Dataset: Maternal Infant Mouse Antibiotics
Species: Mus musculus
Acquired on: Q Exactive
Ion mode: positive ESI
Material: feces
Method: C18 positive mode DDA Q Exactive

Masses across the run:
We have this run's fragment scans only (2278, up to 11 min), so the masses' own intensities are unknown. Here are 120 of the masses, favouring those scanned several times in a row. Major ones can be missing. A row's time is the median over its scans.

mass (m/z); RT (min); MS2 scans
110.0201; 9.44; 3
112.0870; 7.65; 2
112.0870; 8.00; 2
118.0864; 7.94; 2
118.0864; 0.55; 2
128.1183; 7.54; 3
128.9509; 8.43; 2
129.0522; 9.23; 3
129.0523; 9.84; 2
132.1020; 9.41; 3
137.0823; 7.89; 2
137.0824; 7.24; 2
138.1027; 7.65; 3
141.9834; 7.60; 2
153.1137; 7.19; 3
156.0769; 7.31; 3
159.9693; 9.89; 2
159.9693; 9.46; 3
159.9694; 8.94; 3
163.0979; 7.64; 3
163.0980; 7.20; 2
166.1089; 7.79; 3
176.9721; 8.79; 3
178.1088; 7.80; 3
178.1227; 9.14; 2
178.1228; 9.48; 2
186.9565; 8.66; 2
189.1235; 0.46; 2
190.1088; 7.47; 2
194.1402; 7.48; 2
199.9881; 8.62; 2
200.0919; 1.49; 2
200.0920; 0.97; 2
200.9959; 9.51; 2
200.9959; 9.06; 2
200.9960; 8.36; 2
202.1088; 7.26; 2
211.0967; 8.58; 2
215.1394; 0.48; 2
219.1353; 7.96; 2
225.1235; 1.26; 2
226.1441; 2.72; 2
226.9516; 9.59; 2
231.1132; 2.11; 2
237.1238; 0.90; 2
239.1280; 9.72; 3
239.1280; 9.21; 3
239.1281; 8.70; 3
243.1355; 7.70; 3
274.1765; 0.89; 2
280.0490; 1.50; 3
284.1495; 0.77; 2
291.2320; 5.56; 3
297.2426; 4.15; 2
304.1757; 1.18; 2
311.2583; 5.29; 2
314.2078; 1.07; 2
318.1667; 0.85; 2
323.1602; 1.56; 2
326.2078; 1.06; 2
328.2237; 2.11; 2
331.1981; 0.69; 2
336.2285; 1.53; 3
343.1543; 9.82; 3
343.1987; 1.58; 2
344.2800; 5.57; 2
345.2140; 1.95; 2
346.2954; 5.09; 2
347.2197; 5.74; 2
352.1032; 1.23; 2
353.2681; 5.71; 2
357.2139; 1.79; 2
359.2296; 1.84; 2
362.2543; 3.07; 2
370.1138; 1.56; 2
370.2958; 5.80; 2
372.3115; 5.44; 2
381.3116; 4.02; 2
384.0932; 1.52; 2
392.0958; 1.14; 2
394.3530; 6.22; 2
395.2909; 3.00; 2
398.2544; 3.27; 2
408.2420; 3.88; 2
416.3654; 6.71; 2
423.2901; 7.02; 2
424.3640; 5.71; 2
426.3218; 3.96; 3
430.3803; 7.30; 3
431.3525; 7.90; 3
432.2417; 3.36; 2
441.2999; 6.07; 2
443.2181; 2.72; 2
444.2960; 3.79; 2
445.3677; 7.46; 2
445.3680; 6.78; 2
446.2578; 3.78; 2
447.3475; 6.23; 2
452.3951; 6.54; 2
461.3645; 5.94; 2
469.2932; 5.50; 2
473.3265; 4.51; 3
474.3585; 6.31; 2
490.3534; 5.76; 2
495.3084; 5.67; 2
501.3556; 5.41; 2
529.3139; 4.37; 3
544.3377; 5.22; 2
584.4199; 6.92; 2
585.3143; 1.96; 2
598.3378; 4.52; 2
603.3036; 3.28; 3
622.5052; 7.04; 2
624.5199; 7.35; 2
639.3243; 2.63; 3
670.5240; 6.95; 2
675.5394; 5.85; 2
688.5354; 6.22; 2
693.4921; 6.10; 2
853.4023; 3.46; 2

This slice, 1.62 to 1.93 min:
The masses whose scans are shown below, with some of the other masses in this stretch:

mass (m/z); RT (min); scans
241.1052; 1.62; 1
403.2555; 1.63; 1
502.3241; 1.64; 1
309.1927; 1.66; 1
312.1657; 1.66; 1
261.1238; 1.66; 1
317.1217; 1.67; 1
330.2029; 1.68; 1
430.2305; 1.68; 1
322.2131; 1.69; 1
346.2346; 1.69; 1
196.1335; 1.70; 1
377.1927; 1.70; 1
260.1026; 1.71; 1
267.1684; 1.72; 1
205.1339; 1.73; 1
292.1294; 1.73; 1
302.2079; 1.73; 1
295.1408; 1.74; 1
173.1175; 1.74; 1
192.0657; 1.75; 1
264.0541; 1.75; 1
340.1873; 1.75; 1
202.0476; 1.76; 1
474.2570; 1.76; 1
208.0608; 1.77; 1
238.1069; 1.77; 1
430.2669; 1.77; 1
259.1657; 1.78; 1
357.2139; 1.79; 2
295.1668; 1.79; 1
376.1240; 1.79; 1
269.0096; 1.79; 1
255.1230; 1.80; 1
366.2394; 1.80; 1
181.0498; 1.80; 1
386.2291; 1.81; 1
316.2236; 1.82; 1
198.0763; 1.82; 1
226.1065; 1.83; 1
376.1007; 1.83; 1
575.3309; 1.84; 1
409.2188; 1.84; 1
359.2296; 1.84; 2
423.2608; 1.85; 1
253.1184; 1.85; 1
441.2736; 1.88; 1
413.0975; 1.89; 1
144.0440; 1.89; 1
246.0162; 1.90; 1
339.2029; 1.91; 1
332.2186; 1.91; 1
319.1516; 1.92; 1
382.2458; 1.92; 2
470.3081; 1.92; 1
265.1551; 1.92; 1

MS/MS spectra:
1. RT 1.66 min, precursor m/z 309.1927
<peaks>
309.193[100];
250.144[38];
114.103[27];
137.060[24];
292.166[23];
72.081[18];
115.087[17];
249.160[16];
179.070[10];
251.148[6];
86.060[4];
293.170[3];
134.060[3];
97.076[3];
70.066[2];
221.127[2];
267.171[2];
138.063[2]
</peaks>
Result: Likely formula C15H24N4O3 ([M+H]+, ion C15H25N4O3+). (p = 0.97).
Chance of each structure for C15H24N4O3 [M+H]+: COc1cc(CCC(=O)NCCCCNC(=N)N)ccc1O (in silico) 13%; COc1ccc(CCC(=O)NCCCCNC(=N)N)cc1O (in silico) 7%; none of these 80%
Fragment ions: 70.066: C4H8N+; 72.081: C4H10N+; 86.060: C4H8NO+; 97.076: C5H9N2+; 114.103: C5H12N3+ loss of C10H13NO3; 115.087: C5H11N2O+ loss of C10H14N2O2; 134.060: C8H8NO+ loss of C7H17N3O2; 137.060: C8H9O2+ loss of C7H16N4O; 179.070: C10H11O3+ loss of C5H14N4; 249.160: C14H21N2O2+ loss of CH4N2O; 250.144: C14H20NO3+ loss of CH5N3; 267.171: C14H23N2O3+ loss of CH2N2; 292.166: C15H22N3O3+ loss of NH3; 309.193: precursor

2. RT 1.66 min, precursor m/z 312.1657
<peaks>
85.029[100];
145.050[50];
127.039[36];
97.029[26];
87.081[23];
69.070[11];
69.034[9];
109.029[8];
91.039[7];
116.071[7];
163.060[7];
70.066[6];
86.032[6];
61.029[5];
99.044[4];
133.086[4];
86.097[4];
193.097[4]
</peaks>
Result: Likely formula C12H22O8 ([M+NH4]+, ion C12H26NO8+). (p = 0.96).
Fragment ions: 61.029: C2H5O2+; 69.034: C4H5O+; 69.070: C5H9+; 85.029: C4H5O2+; 87.081: C5H11O+; 91.039: C3H7O3+; 97.029: C5H5O2+; 99.044: C5H7O2+; 109.029: C6H5O2+; 127.039: C6H7O3+; 133.086: C6H13O3+ loss of C6H13NO5; 145.050: C6H9O4+; 163.060: C6H11O5+ loss of C6H15NO3

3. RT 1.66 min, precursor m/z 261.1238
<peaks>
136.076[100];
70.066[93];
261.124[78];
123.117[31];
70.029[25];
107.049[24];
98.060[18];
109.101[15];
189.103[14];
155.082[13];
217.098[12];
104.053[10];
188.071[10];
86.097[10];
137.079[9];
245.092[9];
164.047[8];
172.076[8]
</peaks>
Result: cyclo(tyrosyl-prolyl), O=C1NC(Cc2ccc(O)cc2)C(=O)N2CCCC12 or a close isomer (C14H16N2O3, [M+H]+). (p = 1.00). Likely class: Carboxylic acids and derivatives.
Fragment ions: 70.029: C3H4NO+ loss of C11H13NO2; 70.066: C4H8N+ loss of C10H9NO3; 86.097: C5H12N+ loss of C9H5NO3; 98.060: C5H8NO+ loss of C9H9NO2; 107.049: C7H7O+ loss of C7H10N2O2; 109.101: C8H13+ loss of C6H4N2O3; 136.076: C8H10NO+ loss of C6H7NO2; 155.082: C7H11N2O2+ loss of C7H6O; 172.076: C11H10NO+ loss of C3H7NO2; 188.071: C11H10NO2+ loss of C3H7NO; 189.103: C11H13N2O+ loss of C3H4O2; 217.098: C12H13N2O2+ loss of C2H4O; 245.092: C13H13N2O3+ loss of CH4; 261.124: precursor

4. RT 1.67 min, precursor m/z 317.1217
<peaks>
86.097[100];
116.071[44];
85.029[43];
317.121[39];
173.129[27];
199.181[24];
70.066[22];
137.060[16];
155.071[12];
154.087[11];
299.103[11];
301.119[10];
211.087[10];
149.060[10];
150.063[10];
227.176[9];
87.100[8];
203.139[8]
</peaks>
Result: Comes out with scan 2, and the two masses fit one molecule, C12H22O8, as [M+NH4]+ there and [M+Na]+ here. Going by this scan only: Tentative composition C13H18N4NaO4+. Another ion of the same compound would help confirm this. (p = 0.77).
Fragment ions: 70.066: C4H8N+; 85.029: C4H5O2+; 86.097: C5H12N+; 116.071: C5H10NO2+; 137.060: C8H9O2+ loss of C5H9N4NaO2; 149.060: C9H9O2+ loss of C4H9N4NaO2; 150.063: C5H9N3NaO+ loss of C8H9NO3; 154.087: C8H12NO2+ loss of C5H6N3NaO2; 155.071: C8H11O3+ loss of C5H7N4NaO; 317.121: precursor

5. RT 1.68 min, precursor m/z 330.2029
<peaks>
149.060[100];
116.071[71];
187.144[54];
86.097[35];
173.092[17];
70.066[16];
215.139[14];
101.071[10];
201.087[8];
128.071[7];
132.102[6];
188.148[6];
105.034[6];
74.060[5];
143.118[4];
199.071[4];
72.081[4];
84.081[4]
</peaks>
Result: Likely formula C15H27N3O5 ([M+H]+, ion C15H28N3O5+). (p = 0.97).
Chance of each structure for C15H27N3O5 [M+H]+: Thr-Ile-Pro, CCC(C)C(NC(=O)C(N)C(C)O)C(=O)N1CCCC1C(=O)O 8%; Thr-Leu-Pro, CC(C)CC(NC(=O)C(N)C(C)O)C(=O)N1CCCC1C(=O)O 4%; none of these 88%
Fragment ions: 70.066: C4H8N+; 74.060: C3H8NO+; 86.097: C5H12N+; 101.071: C4H9N2O+; 105.034: C7H5O+; 116.071: C5H10NO2+; 128.071: C6H10NO2+; 132.102: C6H14NO2+ loss of C9H14N2O3; 143.118: C7H15N2O+ loss of C8H13NO4; 149.060: C9H9O2+; 173.092: C7H13N2O3+ loss of C8H15NO2; 187.144: C9H19N2O2+ loss of C6H9NO3; 201.087: C8H13N2O4+ loss of C7H15NO; 215.139: C10H19N2O3+ loss of C5H9NO2

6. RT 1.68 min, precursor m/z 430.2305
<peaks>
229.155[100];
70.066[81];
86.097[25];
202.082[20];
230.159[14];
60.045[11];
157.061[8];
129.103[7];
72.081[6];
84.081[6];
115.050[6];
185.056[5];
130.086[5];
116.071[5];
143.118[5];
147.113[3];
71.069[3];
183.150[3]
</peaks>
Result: Likely formula C18H31N5O7 ([M+H]+, ion C18H32N5O7+). (p = 0.97).
Fragment ions: 60.045: C2H6NO+; 70.066: C4H8N+; 72.081: C4H10N+; 84.081: C5H10N+; 86.097: C5H12N+; 115.050: C4H7N2O2+; 116.071: C5H10NO2+; 129.103: C6H13N2O+; 130.086: C6H12NO2+; 143.118: C7H15N2O+; 157.061: C6H9N2O3+; 185.056: C7H9N2O4+; 202.082: C7H12N3O4+; 229.155: C11H21N2O3+

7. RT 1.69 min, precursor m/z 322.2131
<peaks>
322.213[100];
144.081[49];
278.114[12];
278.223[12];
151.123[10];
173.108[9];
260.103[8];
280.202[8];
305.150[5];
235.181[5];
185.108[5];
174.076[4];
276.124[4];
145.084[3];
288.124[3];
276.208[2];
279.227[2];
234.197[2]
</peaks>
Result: Tentative composition C17H28N3O3+. A better scan would help confirm this. (p = 0.76).
Chance of each structure for C17H27N3O3 [M+H]+: CC(=O)NC(CCCCNCCCCc1cccnc1)C(=O)O (in silico) 12%; none of these 88%
Fragment ions: 144.081: C10H10N+ loss of C7H18N2O3; 151.123: C9H15N2+ loss of C8H13NO3; 173.108: C11H13N2+ loss of C6H15NO3; 234.197: C14H24N3+ loss of C3H4O3; 235.181: C14H23N2O+ loss of C3H5NO2; 276.208: C16H26N3O+ loss of CH2O2; 278.223: C16H28N3O+ loss of CO2; 280.202: C15H26N3O2+ loss of C2H2O; 322.213: precursor

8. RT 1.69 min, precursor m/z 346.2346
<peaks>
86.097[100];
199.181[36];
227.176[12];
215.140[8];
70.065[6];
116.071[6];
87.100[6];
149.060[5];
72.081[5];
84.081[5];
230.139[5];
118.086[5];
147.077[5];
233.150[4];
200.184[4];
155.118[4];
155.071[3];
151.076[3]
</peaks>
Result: Tentatively Leu-Leu-Thr, CC(C)CC(N)C(=O)NC(CC(C)C)C(=O)NC(C(=O)O)C(C)O or a related isomer (C16H31N3O5, [M+H]+). (p = 0.50). Likely class: Polypeptides.
Fragment ions: 70.065: C4H8N+; 72.081: C4H10N+; 84.081: C5H10N+; 86.097: C5H12N+; 116.071: C5H10NO2+; 118.086: C5H12NO2+; 147.077: C5H11N2O3+ loss of C11H21NO2; 149.060: C9H9O2+; 199.181: C11H23N2O+ loss of C5H9NO4; 215.140: C10H19N2O3+ loss of C6H13NO2; 227.176: C12H23N2O2+ loss of C4H9NO3; 230.139: C11H20NO4+ loss of C5H12N2O; 233.150: C10H21N2O4+ loss of C6H11NO

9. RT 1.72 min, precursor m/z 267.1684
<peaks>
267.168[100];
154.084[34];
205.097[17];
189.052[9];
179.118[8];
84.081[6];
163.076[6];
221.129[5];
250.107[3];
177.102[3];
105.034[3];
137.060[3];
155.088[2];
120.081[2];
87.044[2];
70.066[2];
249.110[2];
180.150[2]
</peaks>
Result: [M+Na]+ of C12H24N2O3; probably Leucylleucine, CC(C)CC(N)C(=O)NC(CC(C)C)C(=O)O or a near isomer. (p = 0.70). Likely class: Carboxylic acids and derivatives. Another ion of the same compound would help confirm this.
Fragment ions: 70.066: C4H8N+ loss of C8H16NNaO3; 84.081: C5H10N+ loss of C7H14NNaO3; 87.044: C4H7O2+ loss of C8H17N2NaO; 105.034: C7H5O+; 120.081: C8H10N+; 137.060: C8H9O2+; 154.084: C6H13NNaO2+ loss of C6H11NO; 179.118: C10H15N2O+; 267.168: precursor

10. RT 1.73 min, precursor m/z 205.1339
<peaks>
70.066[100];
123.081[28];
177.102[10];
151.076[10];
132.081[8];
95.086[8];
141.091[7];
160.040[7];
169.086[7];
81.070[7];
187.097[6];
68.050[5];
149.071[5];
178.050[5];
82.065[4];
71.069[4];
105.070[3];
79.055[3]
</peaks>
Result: Likely formula C12H16N2O ([M+H]+, ion C12H17N2O+). (p = 0.97).
Fragment ions: 68.050: C4H6N+ loss of C8H11NO; 70.066: C4H8N+ loss of C8H9NO; 81.070: C6H9+ loss of C6H8N2O; 95.086: C7H11+ loss of C5H6N2O; 123.081: C8H11O+ loss of C4H6N2; 132.081: C9H10N+ loss of C3H7NO; 149.071: C8H9N2O+ loss of C4H8; 177.102: C10H13N2O+ loss of C2H4

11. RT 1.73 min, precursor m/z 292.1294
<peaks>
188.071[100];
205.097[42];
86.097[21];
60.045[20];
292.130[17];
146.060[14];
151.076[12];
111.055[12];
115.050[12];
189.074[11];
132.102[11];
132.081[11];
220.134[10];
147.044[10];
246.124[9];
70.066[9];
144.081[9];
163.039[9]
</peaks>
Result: [M+H]+ of C14H17N3O4; probably NC(CO)C(=O)NC(Cc1c[nH]c2ccccc12)C(=O)O or a near isomer. (p = 0.70).
Fragment ions: 60.045: C2H6NO+; 70.066: C4H8N+; 86.097: C5H12N+; 111.055: C5H7N2O+ loss of C9H11NO3; 115.050: C4H7N2O2+ loss of C10H11NO2; 132.081: C9H10N+ loss of C5H8N2O4; 132.102: C6H14NO2+ loss of C8H4N2O2; 144.081: C10H10N+ loss of C4H8N2O4; 146.060: C9H8NO+ loss of C5H10N2O3; 147.044: C9H7O2+ loss of C5H11N3O2; 151.076: C9H11O2+ loss of C5H7N3O2; 163.039: C9H7O3+ loss of C5H11N3O; 188.071: C11H10NO2+ loss of C3H8N2O2; 205.097: C11H13N2O2+ loss of C3H5NO2; 220.134: C13H18NO2+ loss of CN2O2; 246.124: C13H16N3O2+ loss of CH2O2; 292.130: precursor

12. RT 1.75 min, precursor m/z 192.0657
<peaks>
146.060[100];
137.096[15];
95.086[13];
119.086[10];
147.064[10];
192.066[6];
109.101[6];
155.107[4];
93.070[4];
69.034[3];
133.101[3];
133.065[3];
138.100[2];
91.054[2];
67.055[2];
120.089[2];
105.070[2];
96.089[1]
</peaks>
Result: Likely formula C10H9NO3 ([M+H]+, ion C10H10NO3+). (p = 0.96). Likely class: Indoles and derivatives.
Chance of each structure for C10H9NO3 [M+H]+: 5-hydroxyindole-3-acetic acid, O=C(O)Cc1c[nH]c2ccc(O)cc12 7%; (2-oxo-2,3-dihydro-1H-indol-3-yl)acetic acid, O=C(O)CC1C(O)=Nc2ccccc21 3%; none of these 90%
Fragment ions: 146.060: C9H8NO+ loss of CH2O2; 192.066: precursor

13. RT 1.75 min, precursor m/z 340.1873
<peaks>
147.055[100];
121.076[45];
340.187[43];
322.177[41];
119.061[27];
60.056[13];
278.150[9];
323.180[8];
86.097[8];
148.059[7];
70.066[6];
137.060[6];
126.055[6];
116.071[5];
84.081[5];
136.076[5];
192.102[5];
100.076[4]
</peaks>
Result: Likely formula C16H25N3O5 ([M+H]+, ion C16H26N3O5+). (p = 0.84). Likely class: Carboxylic acids and derivatives.
Fragment ions: 70.066: C4H8N+; 84.081: C5H10N+; 86.097: C5H12N+; 100.076: C5H10NO+; 116.071: C5H10NO2+; 119.061: C7H7N2+; 121.076: C7H9N2+; 126.055: C6H8NO2+; 136.076: C8H10NO+; 137.060: C8H9O2+; 147.055: C8H7N2O+ loss of C8H19NO4; 192.102: C11H14NO2+ loss of C5H12N2O3; 278.150: C14H20N3O3+ loss of C2H6O2; 322.177: C16H24N3O4+ loss of H2O; 340.187: precursor

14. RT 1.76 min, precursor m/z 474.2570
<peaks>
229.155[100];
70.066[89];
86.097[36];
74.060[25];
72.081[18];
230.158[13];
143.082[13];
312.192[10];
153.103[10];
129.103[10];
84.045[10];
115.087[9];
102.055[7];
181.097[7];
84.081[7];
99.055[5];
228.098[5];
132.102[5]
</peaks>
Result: Likely formula C20H35N5O8 ([M+H]+, ion C20H36N5O8+). (p = 0.94).
Fragment ions: 70.066: C4H8N+; 72.081: C4H10N+; 74.060: C3H8NO+; 84.045: C4H6NO+; 84.081: C5H10N+; 86.097: C5H12N+; 99.055: C4H7N2O+; 102.055: C4H8NO2+; 115.087: C5H11N2O+; 129.103: C6H13N2O+; 132.102: C6H14NO2+; 143.082: C6H11N2O2+; 153.103: C8H13N2O+; 181.097: C9H13N2O2+; 228.098: C9H14N3O4+; 229.155: C11H21N2O3+; 312.192: C15H26N3O4+ loss of C5H10N2O4

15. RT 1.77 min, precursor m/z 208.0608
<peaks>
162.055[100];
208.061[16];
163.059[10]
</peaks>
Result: Likely formula C10H9NO4 ([M+H]+, ion C10H10NO4+). (p = 0.94).
Fragment ions: 162.055: C9H8NO2+ loss of CH2O2; 208.061: precursor

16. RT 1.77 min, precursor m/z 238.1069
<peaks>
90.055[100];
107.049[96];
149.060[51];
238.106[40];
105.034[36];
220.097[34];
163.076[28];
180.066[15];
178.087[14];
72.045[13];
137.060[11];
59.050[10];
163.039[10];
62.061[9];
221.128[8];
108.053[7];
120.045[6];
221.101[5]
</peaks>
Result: Likely formula C12H15NO4 ([M+H]+, ion C12H16NO4+). (p = 0.96).
Chance of each structure for C12H15NO4 [M+H]+: 3-[3-(4-hydroxyphenyl)propanoylamino]propanoic acid, O=C(O)CCNC(=O)CCc1ccc(O)cc1 12%; 2-[3-(4-hydroxyphenyl)propanoylamino]propanoic acid, CC(NC(=O)CCc1ccc(O)cc1)C(=O)O 7%; none of these 81%
Fragment ions: 59.050: C3H7O+ loss of C9H9NO3; 62.061: C2H8NO+ loss of C10H8O3; 72.045: C3H6NO+ loss of C9H10O3; 90.055: C3H8NO2+ loss of C9H8O2; 105.034: C7H5O+ loss of C5H11NO3; 107.049: C7H7O+ loss of C5H9NO3; 120.045: C7H6NO+ loss of C5H10O3; 137.060: C8H9O2+ loss of C4H7NO2; 149.060: C9H9O2+ loss of C3H7NO2; 163.039: C9H7O3+ loss of C3H9NO; 163.076: C10H11O2+ loss of C2H5NO2; 178.087: C10H12NO2+ loss of C2H4O2; 180.066: C9H10NO3+ loss of C3H6O; 220.097: C12H14NO3+ loss of H2O; 238.106: precursor

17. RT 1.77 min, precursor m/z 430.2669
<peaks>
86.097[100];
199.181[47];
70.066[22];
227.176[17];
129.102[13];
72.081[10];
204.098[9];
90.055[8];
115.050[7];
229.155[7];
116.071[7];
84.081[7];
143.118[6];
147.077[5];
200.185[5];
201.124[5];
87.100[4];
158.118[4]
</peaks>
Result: Likely formula C19H35N5O6 ([M+H]+, ion C19H36N5O6+). (p = 0.96). Likely class: Polypeptides.
Fragment ions: 70.066: C4H8N+; 72.081: C4H10N+; 84.081: C5H10N+; 86.097: C5H12N+; 90.055: C3H8NO2+; 115.050: C4H7N2O2+; 116.071: C5H10NO2+; 129.102: C6H13N2O+; 143.118: C7H15N2O+; 147.077: C5H11N2O3+; 199.181: C11H23N2O+; 201.124: C9H17N2O3+; 204.098: C7H14N3O4+; 227.176: C12H23N2O2+; 229.155: C11H21N2O3+

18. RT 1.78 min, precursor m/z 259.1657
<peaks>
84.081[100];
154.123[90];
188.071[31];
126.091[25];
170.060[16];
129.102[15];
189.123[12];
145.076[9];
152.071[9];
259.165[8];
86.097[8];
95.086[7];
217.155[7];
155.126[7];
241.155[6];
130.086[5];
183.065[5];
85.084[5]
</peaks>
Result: Likely formula C12H22N2O4 ([M+H]+, ion C12H23N2O4+). (p = 0.93). Likely class: Carboxylic acids and derivatives.
Chance of each structure for C12H22N2O4 [M+H]+: CCCC(=O)NCCCCC(NC(C)=O)C(=O)O (in silico) 7%; CCCC(=O)NC(CCCCNC(C)=O)C(=O)O (in silico) 5%; none of these 88%
Fragment ions: 84.081: C5H10N+ loss of C7H13NO4; 86.097: C5H12N+ loss of C7H11NO4; 95.086: C7H11+ loss of C5H12N2O4; 126.091: C7H12NO+ loss of C5H11NO3; 129.102: C6H13N2O+ loss of C6H10O3; 130.086: C6H12NO2+ loss of C6H11NO2; 145.076: C9H9N2+; 154.123: C9H16NO+ loss of C3H7NO3; 189.123: C8H17N2O3+ loss of C4H6O; 217.155: C10H21N2O3+ loss of C2H2O; 241.155: C12H21N2O3+ loss of H2O; 259.165: precursor

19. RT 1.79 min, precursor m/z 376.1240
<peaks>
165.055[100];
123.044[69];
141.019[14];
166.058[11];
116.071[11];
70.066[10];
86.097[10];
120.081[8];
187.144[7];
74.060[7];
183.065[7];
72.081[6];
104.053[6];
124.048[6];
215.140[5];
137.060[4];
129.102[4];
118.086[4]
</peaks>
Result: Likely formula C15H18O10 ([M+NH4]+, ion C15H22NO10+). (p = 0.90). Likely class: Organooxygen compounds.
Chance of each structure for C15H18O10 [M+NH4]+: O=C(CCc1cc(O)cc(O)c1)OC1OC(C(=O)O)C(O)C(O)C1O (in silico) 10%; none of these 90%
Fragment ions: 123.044: C7H7O2+; 137.060: C8H9O2+; 141.019: C6H5O4+; 165.055: C9H9O3+; 183.065: C9H11O4+ loss of C6H11NO6

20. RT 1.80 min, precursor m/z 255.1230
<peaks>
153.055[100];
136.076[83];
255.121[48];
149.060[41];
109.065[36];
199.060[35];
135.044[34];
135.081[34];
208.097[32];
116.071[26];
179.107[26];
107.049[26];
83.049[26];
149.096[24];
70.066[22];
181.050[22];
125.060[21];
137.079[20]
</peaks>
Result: Precursor loses C4H8 to 199.060, C6H10O4 to 109.065. Fragments with one fitting formula: 153.055 C8H9O3+, 149.096 C10H13O+, 136.076 C8H10NO+, 135.081 C9H11O+, 125.060 C7H9O2+, 116.071 C5H10NO2+, 109.065 C7H9O+, 107.049 C7H7O+, 83.049 C5H7O+, 70.066 C4H8N+. Possible markers: 136.076 (tyrosine immonium), 70.066 (proline immonium).

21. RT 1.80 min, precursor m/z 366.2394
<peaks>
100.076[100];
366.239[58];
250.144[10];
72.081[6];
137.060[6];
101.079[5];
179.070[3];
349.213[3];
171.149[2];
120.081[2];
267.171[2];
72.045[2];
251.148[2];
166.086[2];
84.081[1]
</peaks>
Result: Likely formula C19H31N3O4 ([M+H]+, ion C19H32N3O4+). (p = 0.92). Likely class: Phenols.
Chance of each structure for C19H31N3O4 [M+H]+: COc1cc(CCC(=O)NCCCCNCCCNC(C)=O)ccc1O (in silico) 19%; none of these 81%
Fragment ions: 72.081: C4H10N+; 100.076: C5H10NO+; 137.060: C8H9O2+; 250.144: C14H20NO3+ loss of C5H12N2O; 366.239: precursor

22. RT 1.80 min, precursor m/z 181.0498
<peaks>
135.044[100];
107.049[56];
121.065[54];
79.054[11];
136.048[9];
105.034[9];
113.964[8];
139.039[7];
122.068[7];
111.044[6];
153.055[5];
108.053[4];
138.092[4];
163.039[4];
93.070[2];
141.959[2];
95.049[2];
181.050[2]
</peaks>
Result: Composition C9H9O4+; not identified further. (p = 1.00).
Fragment ions: 79.054: C6H7+ loss of C3H2O4; 105.034: C7H5O+ loss of C2H4O3; 107.049: C7H7O+ loss of C2H2O3; 111.044: C6H7O2+ loss of C3H2O2; 135.044: C8H7O2+ loss of CH2O2; 139.039: C7H7O3+ loss of C2H2O; 153.055: C8H9O3+ loss of CO; 181.050: precursor

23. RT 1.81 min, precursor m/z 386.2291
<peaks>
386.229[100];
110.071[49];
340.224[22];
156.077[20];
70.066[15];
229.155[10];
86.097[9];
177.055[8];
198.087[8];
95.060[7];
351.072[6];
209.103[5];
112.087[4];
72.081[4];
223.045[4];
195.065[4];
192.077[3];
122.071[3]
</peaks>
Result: Tentative composition C18H32N3O6+. (p = 0.74).
Fragment ions: 70.066: C4H8N+; 72.081: C4H10N+; 86.097: C5H12N+; 95.060: C5H7N2+; 110.071: C5H8N3+; 112.087: C5H10N3+; 122.071: C6H8N3+; 156.077: C6H10N3O2+; 177.055: C10H9O3+; 192.077: C9H10N3O2+; 195.065: C10H11O4+ loss of C8H21N3O2; 198.087: C8H12N3O3+ loss of C10H20O3; 229.155: C11H21N2O3+ loss of C7H11NO3; 340.224: C17H30N3O4+ loss of CH2O2; 386.229: precursor

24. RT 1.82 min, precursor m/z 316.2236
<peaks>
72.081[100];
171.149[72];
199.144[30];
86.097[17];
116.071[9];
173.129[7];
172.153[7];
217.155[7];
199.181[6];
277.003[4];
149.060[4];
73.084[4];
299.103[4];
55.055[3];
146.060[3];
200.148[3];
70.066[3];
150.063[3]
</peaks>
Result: [M+H]+ of C15H29N3O4; probably CC(C)C(N)C(=O)NC(C(=O)NC(C(=O)O)C(C)C)C(C)C or a near isomer. (p = 0.71). Likely class: Polypeptides.
Fragment ions: 72.081: C4H10N+; 86.097: C5H12N+; 116.071: C5H10NO2+; 171.149: C9H19N2O+ loss of C6H11NO3; 173.129: C8H17N2O2+ loss of C7H13NO2; 199.144: C10H19N2O2+ loss of C5H11NO2; 199.181: C11H23N2O+ loss of C4H7NO3; 217.155: C10H21N2O3+ loss of C5H9NO

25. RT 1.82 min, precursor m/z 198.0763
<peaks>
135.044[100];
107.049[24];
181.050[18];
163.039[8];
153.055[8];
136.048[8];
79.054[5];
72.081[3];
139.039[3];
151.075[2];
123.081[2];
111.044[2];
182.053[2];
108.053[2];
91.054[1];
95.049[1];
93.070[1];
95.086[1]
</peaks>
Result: Composition C9H12NO4+; not identified further. (p = 1.00). Likely class: Carboxylic acids and derivatives.
Fragment ions: 79.054: C6H7+ loss of C3H5NO4; 107.049: C7H7O+ loss of C2H5NO3; 135.044: C8H7O2+ loss of CH5NO2; 153.055: C8H9O3+ loss of CH3NO; 163.039: C9H7O3+ loss of H2O + NH3; 181.050: C9H9O4+ loss of NH3

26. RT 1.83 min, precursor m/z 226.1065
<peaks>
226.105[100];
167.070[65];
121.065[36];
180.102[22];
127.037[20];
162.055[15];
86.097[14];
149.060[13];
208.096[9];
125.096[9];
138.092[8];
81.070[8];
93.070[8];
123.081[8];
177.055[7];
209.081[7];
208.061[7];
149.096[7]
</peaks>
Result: Precursor loses NH3 to 209.081, H2O to 208.096, CH2O2 to 180.102. Fragments with one fitting formula: 167.070 C9H11O3+, 149.096 C10H13O+, 138.092 C8H12NO+, 125.096 C8H13O+, 123.081 C8H11O+, 121.065 C8H9O+, 93.070 C7H9+, 86.097 C5H12N+, 81.070 C6H9+. Possible markers: 86.097 (leucine or isoleucine immonium).

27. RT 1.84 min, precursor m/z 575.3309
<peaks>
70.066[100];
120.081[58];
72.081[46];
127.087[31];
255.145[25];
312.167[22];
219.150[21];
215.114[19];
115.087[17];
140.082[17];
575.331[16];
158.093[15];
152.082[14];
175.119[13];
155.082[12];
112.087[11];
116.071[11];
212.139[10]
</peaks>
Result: Likely formula C27H42N8O6 ([M+H]+, ion C27H43N8O6+). (p = 0.89). Likely class: Polypeptides.
Fragment ions: 70.066: C4H8N+; 72.081: C4H10N+; 112.087: C5H10N3+; 115.087: C5H11N2O+; 116.071: C5H10NO2+; 120.081: C8H10N+; 127.087: C6H11N2O+; 140.082: C6H10N3O+; 152.082: C7H10N3O+; 155.082: C7H11N2O2+; 158.093: C6H12N3O2+; 175.119: C6H15N4O2+; 212.139: C10H18N3O2+; 215.114: C8H15N4O3+; 219.150: C13H19N2O+; 255.145: C11H19N4O3+; 312.167: C13H22N5O4+; 575.331: precursor

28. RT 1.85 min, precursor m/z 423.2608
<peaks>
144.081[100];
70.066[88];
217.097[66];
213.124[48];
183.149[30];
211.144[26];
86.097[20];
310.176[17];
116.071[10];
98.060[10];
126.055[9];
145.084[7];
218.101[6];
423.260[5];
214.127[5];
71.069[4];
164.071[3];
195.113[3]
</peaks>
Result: Likely formula C21H34N4O5 ([M+H]+, ion C21H35N4O5+). (p = 0.98). Likely class: Polypeptides.
Chance of each structure for C21H34N4O5 [M+H]+: CC(C)CC(N)C(=O)N1CCCC1C(=O)N1CCCC1C(=O)N1CCCC1C(=O)O (in silico) 8%; CCC(C)C(N)C(=O)N1CCCC1C(=O)N1CCCC1C(=O)N1CCCC1C(=O)O (in silico) 6%; none of these 86%
Fragment ions: 70.066: C4H8N+; 86.097: C5H12N+; 98.060: C5H8NO+; 116.071: C5H10NO2+; 126.055: C6H8NO2+; 144.081: C10H10N+; 183.149: C10H19N2O+; 211.144: C11H19N2O2+; 213.124: C10H17N2O3+; 217.097: C12H13N2O2+; 310.176: C15H24N3O4+ loss of C6H11NO; 423.260: precursor

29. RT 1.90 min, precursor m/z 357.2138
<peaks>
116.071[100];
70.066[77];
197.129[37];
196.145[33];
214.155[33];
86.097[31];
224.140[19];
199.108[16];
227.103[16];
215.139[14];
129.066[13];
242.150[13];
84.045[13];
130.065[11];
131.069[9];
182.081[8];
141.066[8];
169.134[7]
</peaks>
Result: Elutes with scan 13, and the two masses fit one molecule, C16H25N3O5, as [M+H]+ there and [M+NH4]+ here. So this ion is probably C16H29N4O5+.
Chance of each structure for C16H28N4O5 [M+H]+: Gln-Ile-Pro, CCC(C)C(NC(=O)C(N)CCC(N)=O)C(=O)N1CCCC1C(=O)O 14%; Gln-Leu-Pro, CC(C)CC(NC(=O)C(N)CCC(N)=O)C(=O)N1CCCC1C(=O)O 8%; none of these 78%
Fragment ions: 70.066: C4H8N+; 84.045: C4H6NO+; 86.097: C5H12N+; 116.071: C5H10NO2+; 129.066: C5H9N2O2+; 130.065: C9H8N+; 141.066: C6H9N2O2+; 169.134: C9H17N2O+ loss of C7H12N2O4; 182.081: C9H12NO3+ loss of C7H17N3O2; 196.145: C10H18N3O+ loss of C6H11NO4; 197.129: C10H17N2O2+ loss of C6H12N2O3; 199.108: C9H15N2O3+ loss of C7H14N2O2; 214.155: C10H20N3O2+ loss of C6H9NO3; 215.139: C10H19N2O3+ loss of C6H10N2O2; 224.140: C11H18N3O2+ loss of C5H11NO3; 227.103: C10H15N2O4+ loss of C6H14N2O; 242.150: C11H20N3O3+ loss of C5H9NO2

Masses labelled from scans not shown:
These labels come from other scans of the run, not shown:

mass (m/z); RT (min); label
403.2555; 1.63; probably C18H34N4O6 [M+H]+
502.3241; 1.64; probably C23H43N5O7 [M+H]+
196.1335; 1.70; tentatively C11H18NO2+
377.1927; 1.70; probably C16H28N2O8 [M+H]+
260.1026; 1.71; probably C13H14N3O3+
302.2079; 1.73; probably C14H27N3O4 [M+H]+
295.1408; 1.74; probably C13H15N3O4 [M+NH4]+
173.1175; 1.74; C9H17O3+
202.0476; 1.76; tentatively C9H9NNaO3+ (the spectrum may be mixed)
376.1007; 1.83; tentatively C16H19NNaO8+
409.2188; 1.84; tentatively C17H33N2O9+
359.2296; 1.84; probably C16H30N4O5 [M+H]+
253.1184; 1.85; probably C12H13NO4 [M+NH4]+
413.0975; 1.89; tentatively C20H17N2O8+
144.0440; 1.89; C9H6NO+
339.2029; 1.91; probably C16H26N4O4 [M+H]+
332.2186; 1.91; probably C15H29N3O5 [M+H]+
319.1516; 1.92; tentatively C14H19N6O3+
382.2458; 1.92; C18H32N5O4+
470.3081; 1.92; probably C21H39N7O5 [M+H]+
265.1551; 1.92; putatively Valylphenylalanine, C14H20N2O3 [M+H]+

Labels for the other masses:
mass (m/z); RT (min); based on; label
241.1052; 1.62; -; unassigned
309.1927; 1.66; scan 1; probably C15H24N4O3 [M+H]+
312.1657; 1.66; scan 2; probably C12H22O8 [M+NH4]+
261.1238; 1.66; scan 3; cyclo(tyrosyl-prolyl) or an isomer, C14H16N2O3 [M+H]+
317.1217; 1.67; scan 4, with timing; tentatively C13H18N4NaO4+, though it may just be [M+Na]+ of the molecule that gives 312.1657 (C12H22O8)
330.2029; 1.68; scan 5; probably C15H27N3O5 [M+H]+
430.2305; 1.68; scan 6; probably C18H31N5O7 [M+H]+
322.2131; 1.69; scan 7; tentatively C17H28N3O3+
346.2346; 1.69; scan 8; tentatively Leu-Leu-Thr or an isomer, C16H31N3O5 [M+H]+
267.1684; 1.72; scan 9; likely Leucylleucine or an isomer, C12H24N2O3 [M+Na]+
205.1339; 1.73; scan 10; probably C12H16N2O [M+H]+
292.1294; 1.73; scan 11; likely NC(CO)C(=O)NC(Cc1c[nH]c2ccccc12)C(=O)O or an isomer, C14H17N3O4 [M+H]+
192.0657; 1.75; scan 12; probably C10H9NO3 [M+H]+
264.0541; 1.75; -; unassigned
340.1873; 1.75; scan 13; probably C16H25N3O5 [M+H]+
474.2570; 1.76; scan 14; probably C20H35N5O8 [M+H]+
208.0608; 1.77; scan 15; probably C10H9NO4 [M+H]+
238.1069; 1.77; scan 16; probably C12H15NO4 [M+H]+
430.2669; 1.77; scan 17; probably C19H35N5O6 [M+H]+
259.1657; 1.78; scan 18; probably C12H22N2O4 [M+H]+
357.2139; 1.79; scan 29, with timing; probably [M+NH4]+ of the molecule that gives 340.1873 (C16H25N3O5)
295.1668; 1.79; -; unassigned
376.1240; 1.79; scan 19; probably C15H18O10 [M+NH4]+
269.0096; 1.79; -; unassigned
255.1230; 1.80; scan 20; unassigned
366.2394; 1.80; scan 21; probably C19H31N3O4 [M+H]+
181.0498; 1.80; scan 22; C9H9O4+
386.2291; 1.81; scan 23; tentatively C18H32N3O6+
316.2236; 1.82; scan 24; likely CC(C)C(N)C(=O)NC(C(=O)NC(C(=O)O)C(C)C)C(C)C or an isomer, C15H29N3O4 [M+H]+
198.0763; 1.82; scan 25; C9H12NO4+
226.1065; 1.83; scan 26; unassigned
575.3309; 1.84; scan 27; probably C27H42N8O6 [M+H]+
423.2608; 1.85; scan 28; probably C21H34N4O5 [M+H]+
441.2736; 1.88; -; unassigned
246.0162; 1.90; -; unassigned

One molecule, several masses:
- At 1.75 min, 2 masses probably come from one molecule, C16H25N3O5: 340.1873 [M+H]+ and 357.2139 [M+NH4]+.